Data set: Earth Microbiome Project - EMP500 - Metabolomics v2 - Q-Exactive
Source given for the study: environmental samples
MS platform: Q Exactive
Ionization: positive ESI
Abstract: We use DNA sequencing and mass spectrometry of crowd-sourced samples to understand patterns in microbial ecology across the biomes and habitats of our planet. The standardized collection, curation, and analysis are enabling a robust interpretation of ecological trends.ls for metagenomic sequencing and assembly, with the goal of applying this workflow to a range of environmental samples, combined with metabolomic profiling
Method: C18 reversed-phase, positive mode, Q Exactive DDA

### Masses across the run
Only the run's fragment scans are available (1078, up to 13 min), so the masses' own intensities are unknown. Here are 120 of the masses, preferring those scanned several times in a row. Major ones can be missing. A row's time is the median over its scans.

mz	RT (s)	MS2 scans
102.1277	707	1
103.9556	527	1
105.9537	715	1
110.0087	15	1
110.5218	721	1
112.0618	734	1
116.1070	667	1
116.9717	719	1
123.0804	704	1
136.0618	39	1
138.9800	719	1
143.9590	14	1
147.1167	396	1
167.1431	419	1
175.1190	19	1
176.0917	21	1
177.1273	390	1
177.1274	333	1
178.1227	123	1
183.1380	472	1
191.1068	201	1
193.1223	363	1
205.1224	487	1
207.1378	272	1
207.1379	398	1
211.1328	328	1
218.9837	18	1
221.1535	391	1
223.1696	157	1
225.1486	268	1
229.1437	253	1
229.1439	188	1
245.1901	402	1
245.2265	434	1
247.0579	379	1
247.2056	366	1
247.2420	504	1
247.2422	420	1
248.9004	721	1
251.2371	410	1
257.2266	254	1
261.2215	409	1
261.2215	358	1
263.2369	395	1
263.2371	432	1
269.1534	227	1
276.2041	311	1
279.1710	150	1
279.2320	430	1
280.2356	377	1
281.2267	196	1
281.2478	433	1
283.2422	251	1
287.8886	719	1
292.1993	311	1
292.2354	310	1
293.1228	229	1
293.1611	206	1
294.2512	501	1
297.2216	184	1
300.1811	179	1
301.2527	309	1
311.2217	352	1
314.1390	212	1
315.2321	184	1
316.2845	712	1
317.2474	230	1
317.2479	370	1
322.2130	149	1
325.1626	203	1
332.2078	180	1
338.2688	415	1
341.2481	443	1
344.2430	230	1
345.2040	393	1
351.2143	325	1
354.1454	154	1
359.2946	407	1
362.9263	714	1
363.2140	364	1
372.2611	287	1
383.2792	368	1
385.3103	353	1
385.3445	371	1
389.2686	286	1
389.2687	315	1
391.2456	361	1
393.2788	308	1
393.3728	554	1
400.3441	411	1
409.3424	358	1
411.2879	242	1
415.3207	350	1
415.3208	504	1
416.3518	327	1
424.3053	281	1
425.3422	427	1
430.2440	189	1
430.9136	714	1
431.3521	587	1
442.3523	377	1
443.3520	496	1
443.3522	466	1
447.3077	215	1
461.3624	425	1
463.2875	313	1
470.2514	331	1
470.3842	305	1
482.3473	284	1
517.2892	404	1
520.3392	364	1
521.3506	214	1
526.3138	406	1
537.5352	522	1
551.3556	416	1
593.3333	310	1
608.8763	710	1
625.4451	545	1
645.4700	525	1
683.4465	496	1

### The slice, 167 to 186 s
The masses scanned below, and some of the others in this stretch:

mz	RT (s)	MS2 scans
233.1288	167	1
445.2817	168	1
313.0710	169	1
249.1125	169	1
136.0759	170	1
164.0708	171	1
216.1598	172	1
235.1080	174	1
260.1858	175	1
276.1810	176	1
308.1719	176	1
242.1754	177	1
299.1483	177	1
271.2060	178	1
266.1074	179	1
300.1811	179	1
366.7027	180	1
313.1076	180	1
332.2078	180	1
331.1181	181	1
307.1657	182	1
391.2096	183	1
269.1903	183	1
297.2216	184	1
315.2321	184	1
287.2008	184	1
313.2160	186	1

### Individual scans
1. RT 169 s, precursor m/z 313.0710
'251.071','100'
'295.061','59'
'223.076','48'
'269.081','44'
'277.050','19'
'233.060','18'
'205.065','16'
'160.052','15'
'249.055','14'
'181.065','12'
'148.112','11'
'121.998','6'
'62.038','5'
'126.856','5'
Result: Formula C17H12O6, ion [M+H]+. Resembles 4-(3,4-dihydroxyphenyl)-6,7-dihydroxynaphthalene-2-carboxylic acid (O=C(O)c1cc(-c2ccc(O)c(O)c2)c2cc(O)c(O)cc2c1) but not peak for peak; possibly an isomer. Compound class: Benzenoids > Naphthalenes.
Peak formulas, by exact mass:
  160.052: C10H8O2+•
  181.065: C13H9O+
  205.065: C15H9O+
  223.076: C15H11O2+ loss of C2H2O4
  233.060: C16H9O2+ loss of CH4O4
  249.055: C16H9O3+ loss of CH2O2 + H2O
  251.071: C16H11O3+ loss of CH2O3
  269.081: C16H13O4+ loss of CO2
  277.050: C17H9O4+ loss of 2 H2O
  295.061: C17H11O5+ loss of H2O

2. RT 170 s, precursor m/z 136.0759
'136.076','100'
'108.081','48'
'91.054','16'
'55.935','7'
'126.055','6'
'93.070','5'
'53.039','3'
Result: Composition C8H10NO+; not identified further. Confidence 1.00.
Peak formulas, by exact mass:
  53.039: C4H5+ loss of C4H5NO
  91.054: C7H7+ loss of CH3NO
  93.070: C7H9+ loss of HNCO
  108.081: C7H10N+ loss of CO
  136.076: C8H10NO+ (precursor)

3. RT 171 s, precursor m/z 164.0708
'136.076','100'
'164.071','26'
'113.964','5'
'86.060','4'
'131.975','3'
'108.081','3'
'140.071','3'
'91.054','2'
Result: Composition C9H10NO2+; not identified further. Confidence 0.99.
Peak formulas, by exact mass:
  136.076: C8H10NO+ loss of CO
  164.071: C9H10NO2+ (precursor)

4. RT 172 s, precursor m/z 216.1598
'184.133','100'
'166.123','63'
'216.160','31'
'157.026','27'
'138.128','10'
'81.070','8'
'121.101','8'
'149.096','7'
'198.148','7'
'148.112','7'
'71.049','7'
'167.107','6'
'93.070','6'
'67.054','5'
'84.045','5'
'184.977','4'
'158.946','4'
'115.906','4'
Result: Likely formula C11H21NO3 ([M+H]+, ion C11H22NO3+). Confidence 0.90.
Peak formulas, by exact mass:
  67.054: C5H7+
  71.049: C4H7O+
  81.070: C6H9+
  84.045: C4H6NO+
  93.070: C7H9+
  138.128: C9H16N+ loss of C2H6O3
  148.112: C10H14N+
  149.096: C10H13O+
  166.123: C10H16NO+
  167.107: C10H15O2+
  184.133: C10H18NO2+ loss of CH4O
  198.148: C11H20NO2+ loss of H2O
  216.160: C11H22NO3+ (precursor)

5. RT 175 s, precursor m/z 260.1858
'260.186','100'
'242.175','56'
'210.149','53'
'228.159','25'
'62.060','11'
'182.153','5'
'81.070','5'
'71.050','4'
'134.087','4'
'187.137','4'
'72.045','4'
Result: Composition C13H26NO4+; not identified further. Confidence 0.99.
Peak formulas, by exact mass:
  62.060: C2H8NO+
  71.050: C4H7O+
  72.045: C3H6NO+
  81.070: C6H9+
  210.149: C12H20NO2+
  228.159: C12H22NO3+ loss of CH4O
  242.175: C13H24NO3+ loss of H2O
  260.186: C13H26NO4+ (precursor)

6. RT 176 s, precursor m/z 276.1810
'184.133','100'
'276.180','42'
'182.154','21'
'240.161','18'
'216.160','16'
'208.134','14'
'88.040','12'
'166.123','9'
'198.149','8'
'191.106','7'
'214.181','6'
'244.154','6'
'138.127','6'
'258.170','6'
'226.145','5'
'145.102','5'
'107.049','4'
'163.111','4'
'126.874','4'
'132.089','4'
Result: Likely formula C13H25NO5 ([M+H]+, ion C13H26NO5+). Confidence 0.93.
Peak formulas, by exact mass:
  88.040: C3H6NO2+
  107.049: C7H7O+
  138.127: C9H16N+
  166.123: C10H16NO+
  182.154: C11H20NO+ loss of C2H6O4
  184.133: C10H18NO2+ loss of C3H8O3
  191.106: C12H15O2+
  198.149: C11H20NO2+ loss of C2H6O3
  208.134: C12H18NO2+
  214.181: C12H24NO2+ loss of CH2O3
  216.160: C11H22NO3+ loss of C2H4O2
  244.154: C12H22NO4+ loss of CH4O
  258.170: C13H24NO4+ loss of H2O
  276.180: C13H26NO5+ (precursor)

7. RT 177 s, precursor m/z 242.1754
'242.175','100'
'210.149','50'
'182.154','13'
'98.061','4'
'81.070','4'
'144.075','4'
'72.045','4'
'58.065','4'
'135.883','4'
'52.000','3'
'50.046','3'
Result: Composition C13H24NO3+; not identified further. Confidence 0.99.
Peak formulas, by exact mass:
  58.065: C3H8N+
  72.045: C3H6NO+
  81.070: C6H9+
  98.061: C5H8NO+
  182.154: C11H20NO+ loss of C2H4O2
  210.149: C12H20NO2+ loss of CH4O
  242.175: C13H24NO3+ (precursor)

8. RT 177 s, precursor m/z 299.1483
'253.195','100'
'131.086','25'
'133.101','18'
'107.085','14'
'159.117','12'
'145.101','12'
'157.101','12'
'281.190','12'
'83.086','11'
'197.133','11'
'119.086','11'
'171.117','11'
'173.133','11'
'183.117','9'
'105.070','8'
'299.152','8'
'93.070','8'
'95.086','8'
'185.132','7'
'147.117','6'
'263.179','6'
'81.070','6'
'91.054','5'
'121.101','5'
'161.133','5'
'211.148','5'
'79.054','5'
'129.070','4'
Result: Best ion formula, uncertain: C15H23O6+. Another ion of the same compound would help confirm this. Confidence 0.83.
Peak formulas, by exact mass:
  79.054: C6H7+
  81.070: C6H9+
  83.086: C6H11+
  91.054: C7H7+
  93.070: C7H9+
  95.086: C7H11+
  105.070: C8H9+
  107.085: C8H11+
  119.086: C9H11+
  129.070: C10H9+
  131.086: C10H11+
  145.101: C11H13+
  147.117: C11H15+
  157.101: C12H13+
  159.117: C12H15+
  161.133: C12H17+
  171.117: C13H15+
  173.133: C13H17+
  183.117: C14H15+
  185.132: C14H17+
  299.152: C15H23O6+ (precursor)

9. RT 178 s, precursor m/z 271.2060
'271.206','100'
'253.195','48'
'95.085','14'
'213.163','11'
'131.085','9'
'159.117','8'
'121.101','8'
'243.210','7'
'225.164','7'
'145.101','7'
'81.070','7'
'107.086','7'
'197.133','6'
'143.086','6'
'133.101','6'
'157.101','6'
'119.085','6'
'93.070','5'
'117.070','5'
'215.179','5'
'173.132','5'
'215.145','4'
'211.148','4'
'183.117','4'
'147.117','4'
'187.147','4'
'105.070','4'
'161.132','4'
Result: Composition C19H27O+; not identified further. Confidence 1.00.
Peak formulas, by exact mass:
  81.070: C6H9+
  93.070: C7H9+
  95.085: C7H11+
  105.070: C8H9+
  107.086: C8H11+
  117.070: C9H9+
  119.085: C9H11+
  131.085: C10H11+
  143.086: C11H11+
  145.101: C11H13+
  147.117: C11H15+
  157.101: C12H13+
  159.117: C12H15+
  161.132: C12H17+
  173.132: C13H17+ loss of C6H10O
  183.117: C14H15+ loss of C5H12O
  187.147: C14H19+ loss of C5H8O
  197.133: C15H17+ loss of C4H10O
  211.148: C16H19+ loss of C3H8O
  213.163: C16H21+ loss of C3H6O
  215.179: C16H23+ loss of C3H4O
  225.164: C17H21+ loss of C2H6O
  243.210: C18H27+ loss of CO
  253.195: C19H25+ loss of H2O
  271.206: C19H27O+ (precursor)

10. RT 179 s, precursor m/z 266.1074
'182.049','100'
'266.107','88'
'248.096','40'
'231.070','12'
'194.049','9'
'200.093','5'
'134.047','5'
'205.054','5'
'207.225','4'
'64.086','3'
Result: Likely CSc1nc(NCC=C(C)CO)c2[nH]cnc2n1 (C11H15N5OS, [M+H]+). Confidence 0.80. Class: Imidazopyrimidines.
Chance of each structure for C11H15N5OS [M+H]+:
  CSc1nc(NCC=C(C)CO)c2[nH]cnc2n1 (80%)
  none of these (20%)
Peak formulas, by exact mass:
  134.047: C5H4N5+
  182.049: C6H8N5S+ from *Nc1nc(SC)nc2nc[nH]c12
  194.049: C7H8N5S+ from *CNc1nc(SC)nc2nc[nH]c12
  200.093: C10H10N5+
  205.054: C9H9N4S+ loss of C2H7NO
  231.070: C11H11N4S+ loss of H2O + NH3
  248.096: C11H14N5S+ loss of H2O
  266.107: C11H16N5OS+ (precursor)

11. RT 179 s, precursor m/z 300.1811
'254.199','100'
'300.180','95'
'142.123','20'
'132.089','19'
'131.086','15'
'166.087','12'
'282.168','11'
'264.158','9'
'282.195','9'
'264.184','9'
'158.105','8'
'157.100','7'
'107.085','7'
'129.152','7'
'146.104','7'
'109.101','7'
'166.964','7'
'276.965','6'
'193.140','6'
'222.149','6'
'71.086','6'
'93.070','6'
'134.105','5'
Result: Small ions: 142.123 C8H16NO+, 109.101 C8H13+, 107.085 C8H11+, 93.070 C7H9+, 71.086 C5H11+. No formula scored well. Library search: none.

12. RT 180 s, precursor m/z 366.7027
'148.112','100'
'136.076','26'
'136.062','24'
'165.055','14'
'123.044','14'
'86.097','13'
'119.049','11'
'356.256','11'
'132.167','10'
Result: Small ions: 148.112 C10H14N+, 136.076 C8H10NO+, 123.044 C7H7O2+, 86.097 C5H12N+. No formula scored well. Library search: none.

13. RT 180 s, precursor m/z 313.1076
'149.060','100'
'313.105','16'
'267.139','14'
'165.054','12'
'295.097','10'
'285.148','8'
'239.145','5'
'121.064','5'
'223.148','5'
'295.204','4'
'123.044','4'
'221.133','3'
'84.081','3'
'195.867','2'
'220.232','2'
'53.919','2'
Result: Likely formula C18H16O5 ([M+H]+, ion C18H17O5+). Confidence 0.70.
Peak formulas, by exact mass:
  121.064: C8H9O+
  149.060: C9H9O2+
  165.054: C9H9O3+
  295.097: C18H15O4+ loss of H2O
  313.105: C18H17O5+ (precursor)

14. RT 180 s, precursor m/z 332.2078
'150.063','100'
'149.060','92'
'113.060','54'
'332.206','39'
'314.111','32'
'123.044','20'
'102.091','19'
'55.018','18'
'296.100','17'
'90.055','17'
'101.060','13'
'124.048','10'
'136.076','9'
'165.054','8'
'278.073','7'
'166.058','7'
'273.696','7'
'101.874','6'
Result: Small ions: 123.044 C7H7O2+, 113.060 C6H9O2+, 102.091 C5H12NO+, 101.060 C5H9O2+, 90.055 C3H8NO2+. No formula scored well. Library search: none.

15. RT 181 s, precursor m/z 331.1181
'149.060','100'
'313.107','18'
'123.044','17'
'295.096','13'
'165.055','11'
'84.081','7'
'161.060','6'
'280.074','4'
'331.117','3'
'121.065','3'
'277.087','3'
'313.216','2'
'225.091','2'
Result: Likely formula C18H18O6 ([M+H]+, ion C18H19O6+). Confidence 0.99. Class: Furanoid lignans.
Chance of each structure for C18H18O6 [M+H]+:
  3,4-bis[(3,4-dihydroxyphenyl)methyl]oxolan-2-one, O=C1OCC(Cc2ccc(O)c(O)c2)C1Cc1ccc(O)c(O)c1 (13%)
  O=C1OCC(Cc2cc(O)cc(O)c2)C1Cc1cc(O)cc(O)c1 (in silico) (6%)
  none of these (81%)
Peak formulas, by exact mass:
  123.044: C7H7O2+
  149.060: C9H9O2+
  161.060: C10H9O2+
  165.055: C9H9O3+
  295.096: C18H15O4+ loss of 2 H2O
  313.107: C18H17O5+ loss of H2O
  331.117: C18H19O6+ (precursor)

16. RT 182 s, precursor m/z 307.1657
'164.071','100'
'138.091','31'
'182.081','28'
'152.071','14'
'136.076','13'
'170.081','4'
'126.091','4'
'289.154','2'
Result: Composition C16H23N2O4+; not identified further. Confidence 0.99.
Peak formulas, by exact mass:
  136.076: C8H10NO+
  138.091: C8H12NO+
  152.071: C8H10NO2+
  164.071: C9H10NO2+
  170.081: C8H12NO3+
  182.081: C9H12NO3+

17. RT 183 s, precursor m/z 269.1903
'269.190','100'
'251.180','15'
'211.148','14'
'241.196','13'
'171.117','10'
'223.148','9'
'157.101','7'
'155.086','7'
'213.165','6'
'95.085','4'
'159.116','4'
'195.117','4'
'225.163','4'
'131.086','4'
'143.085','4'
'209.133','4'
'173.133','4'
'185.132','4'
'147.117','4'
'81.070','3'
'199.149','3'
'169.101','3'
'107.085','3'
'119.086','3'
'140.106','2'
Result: Composition C19H25O+; not identified further. Confidence 1.00.
Peak formulas, by exact mass:
  81.070: C6H9+
  95.085: C7H11+
  107.085: C8H11+
  119.086: C9H11+
  131.086: C10H11+
  143.085: C11H11+
  147.117: C11H15+
  155.086: C12H11+
  157.101: C12H13+
  159.116: C12H15+
  169.101: C13H13+
  171.117: C13H15+ loss of C6H10O
  173.133: C13H17+ loss of C6H8O
  185.132: C14H17+ loss of C5H8O
  195.117: C15H15+ loss of C4H10O
  199.149: C15H19+ loss of C4H6O
  209.133: C16H17+ loss of C3H8O
  211.148: C16H19+ loss of C3H6O
  213.165: C16H21+ loss of C3H4O
  223.148: C17H19+ loss of C2H6O
  225.163: C17H21+ loss of C2H4O
  241.196: C18H25+ loss of CO
  251.180: C19H23+ loss of H2O
  269.190: C19H25O+ (precursor)

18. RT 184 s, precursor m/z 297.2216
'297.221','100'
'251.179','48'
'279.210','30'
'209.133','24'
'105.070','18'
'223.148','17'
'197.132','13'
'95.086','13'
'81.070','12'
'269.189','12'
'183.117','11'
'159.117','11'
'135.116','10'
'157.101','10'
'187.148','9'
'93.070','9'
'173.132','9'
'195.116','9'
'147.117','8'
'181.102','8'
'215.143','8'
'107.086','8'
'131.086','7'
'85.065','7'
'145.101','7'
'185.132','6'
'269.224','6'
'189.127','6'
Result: Composition C21H29O+; not identified further. Confidence 1.00. Class: Steroids and steroid derivatives.
Peak formulas, by exact mass:
  81.070: C6H9+
  85.065: C5H9O+
  93.070: C7H9+
  95.086: C7H11+
  105.070: C8H9+
  107.086: C8H11+
  131.086: C10H11+
  145.101: C11H13+
  147.117: C11H15+
  157.101: C12H13+
  159.117: C12H15+
  173.132: C13H17+
  181.102: C14H13+
  183.117: C14H15+
  185.132: C14H17+
  187.148: C14H19+
  189.127: C13H17O+
  195.116: C15H15+
  197.132: C15H17+
  209.133: C16H17+ loss of C5H12O
  215.143: C15H19O+ loss of C6H10
  223.148: C17H19+ loss of C4H10O
  251.179: C19H23+ loss of C2H6O
  269.189: C19H25O+ loss of C2H4
  279.210: C21H27+ loss of H2O
  297.221: C21H29O+ (precursor)

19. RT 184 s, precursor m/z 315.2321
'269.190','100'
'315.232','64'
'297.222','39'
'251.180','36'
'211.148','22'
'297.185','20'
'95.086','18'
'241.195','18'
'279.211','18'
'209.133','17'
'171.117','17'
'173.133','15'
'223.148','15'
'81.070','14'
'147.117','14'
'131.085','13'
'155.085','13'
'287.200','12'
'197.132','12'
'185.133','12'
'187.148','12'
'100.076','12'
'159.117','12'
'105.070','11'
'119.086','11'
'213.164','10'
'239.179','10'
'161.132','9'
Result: Composition C21H31O2+; not identified further. Confidence 1.00.
Peak formulas, by exact mass:
  81.070: C6H9+
  95.086: C7H11+
  105.070: C8H9+
  119.086: C9H11+
  131.085: C10H11+
  147.117: C11H15+
  155.085: C12H11+
  159.117: C12H15+
  161.132: C12H17+
  171.117: C13H15+
  173.133: C13H17+
  185.133: C14H17+
  187.148: C14H19+
  197.132: C15H17+
  211.148: C16H19+
  213.164: C16H21+
  239.179: C18H23+ loss of C3H8O2
  241.195: C18H25+ loss of C3H6O2
  251.180: C19H23+
  269.190: C19H25O+ loss of C2H6O
  279.211: C21H27+ loss of 2 H2O
  287.200: C19H27O2+ loss of C2H4
  297.222: C21H29O+ loss of H2O
  315.232: C21H31O2+ (precursor)

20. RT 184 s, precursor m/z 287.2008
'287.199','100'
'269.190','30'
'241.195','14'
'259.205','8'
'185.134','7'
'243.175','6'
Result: Likely formula C19H26O2 ([M+H]+, ion C19H27O2+). Confidence 0.83.
Peak formulas, by exact mass:
  241.195: C18H25+ loss of CH2O2
  243.175: C17H23O+ loss of C2H4O
  259.205: C18H27O+ loss of CO
  269.190: C19H25O+ loss of H2O
  287.199: C19H27O2+ (precursor)

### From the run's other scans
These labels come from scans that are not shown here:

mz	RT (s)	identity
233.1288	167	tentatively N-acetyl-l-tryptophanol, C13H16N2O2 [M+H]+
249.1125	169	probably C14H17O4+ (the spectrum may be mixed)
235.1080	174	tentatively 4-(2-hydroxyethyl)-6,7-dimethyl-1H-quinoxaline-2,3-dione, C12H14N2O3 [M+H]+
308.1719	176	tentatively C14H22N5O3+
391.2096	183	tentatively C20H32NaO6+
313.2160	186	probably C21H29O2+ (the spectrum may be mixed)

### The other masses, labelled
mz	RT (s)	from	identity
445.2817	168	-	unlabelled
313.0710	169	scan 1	tentatively 4-(3,4-dihydroxyphenyl)-6,7-dihydroxynaphthalene-2-carboxylic acid or an isomer, C17H12O6 [M+H]+
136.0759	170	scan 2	C8H10NO+
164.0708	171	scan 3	C9H10NO2+
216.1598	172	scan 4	probably C11H21NO3 [M+H]+
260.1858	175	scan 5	C13H26NO4+
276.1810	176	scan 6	probably C13H25NO5 [M+H]+
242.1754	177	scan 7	C13H24NO3+
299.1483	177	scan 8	tentatively C15H23O6+
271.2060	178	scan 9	C19H27O+
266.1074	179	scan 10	likely CSc1nc(NCC=C(C)CO)c2[nH]cnc2n1, C11H15N5OS [M+H]+
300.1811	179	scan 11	unlabelled
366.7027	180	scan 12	unlabelled
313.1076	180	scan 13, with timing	probably [M+H-H2O]+ of the molecule that gives 331.1181 (C18H18O6)
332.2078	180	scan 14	unlabelled
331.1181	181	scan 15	probably C18H18O6 [M+H]+
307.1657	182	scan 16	C16H23N2O4+
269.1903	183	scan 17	C19H25O+
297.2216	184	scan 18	C21H29O+
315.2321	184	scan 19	C21H31O2+
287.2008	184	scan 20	probably C19H26O2 [M+H]+

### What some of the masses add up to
- At 181 s, 2 masses probably come from one molecule, C18H18O6: 331.1181 [M+H]+ and 313.1076 [M+H-H2O]+.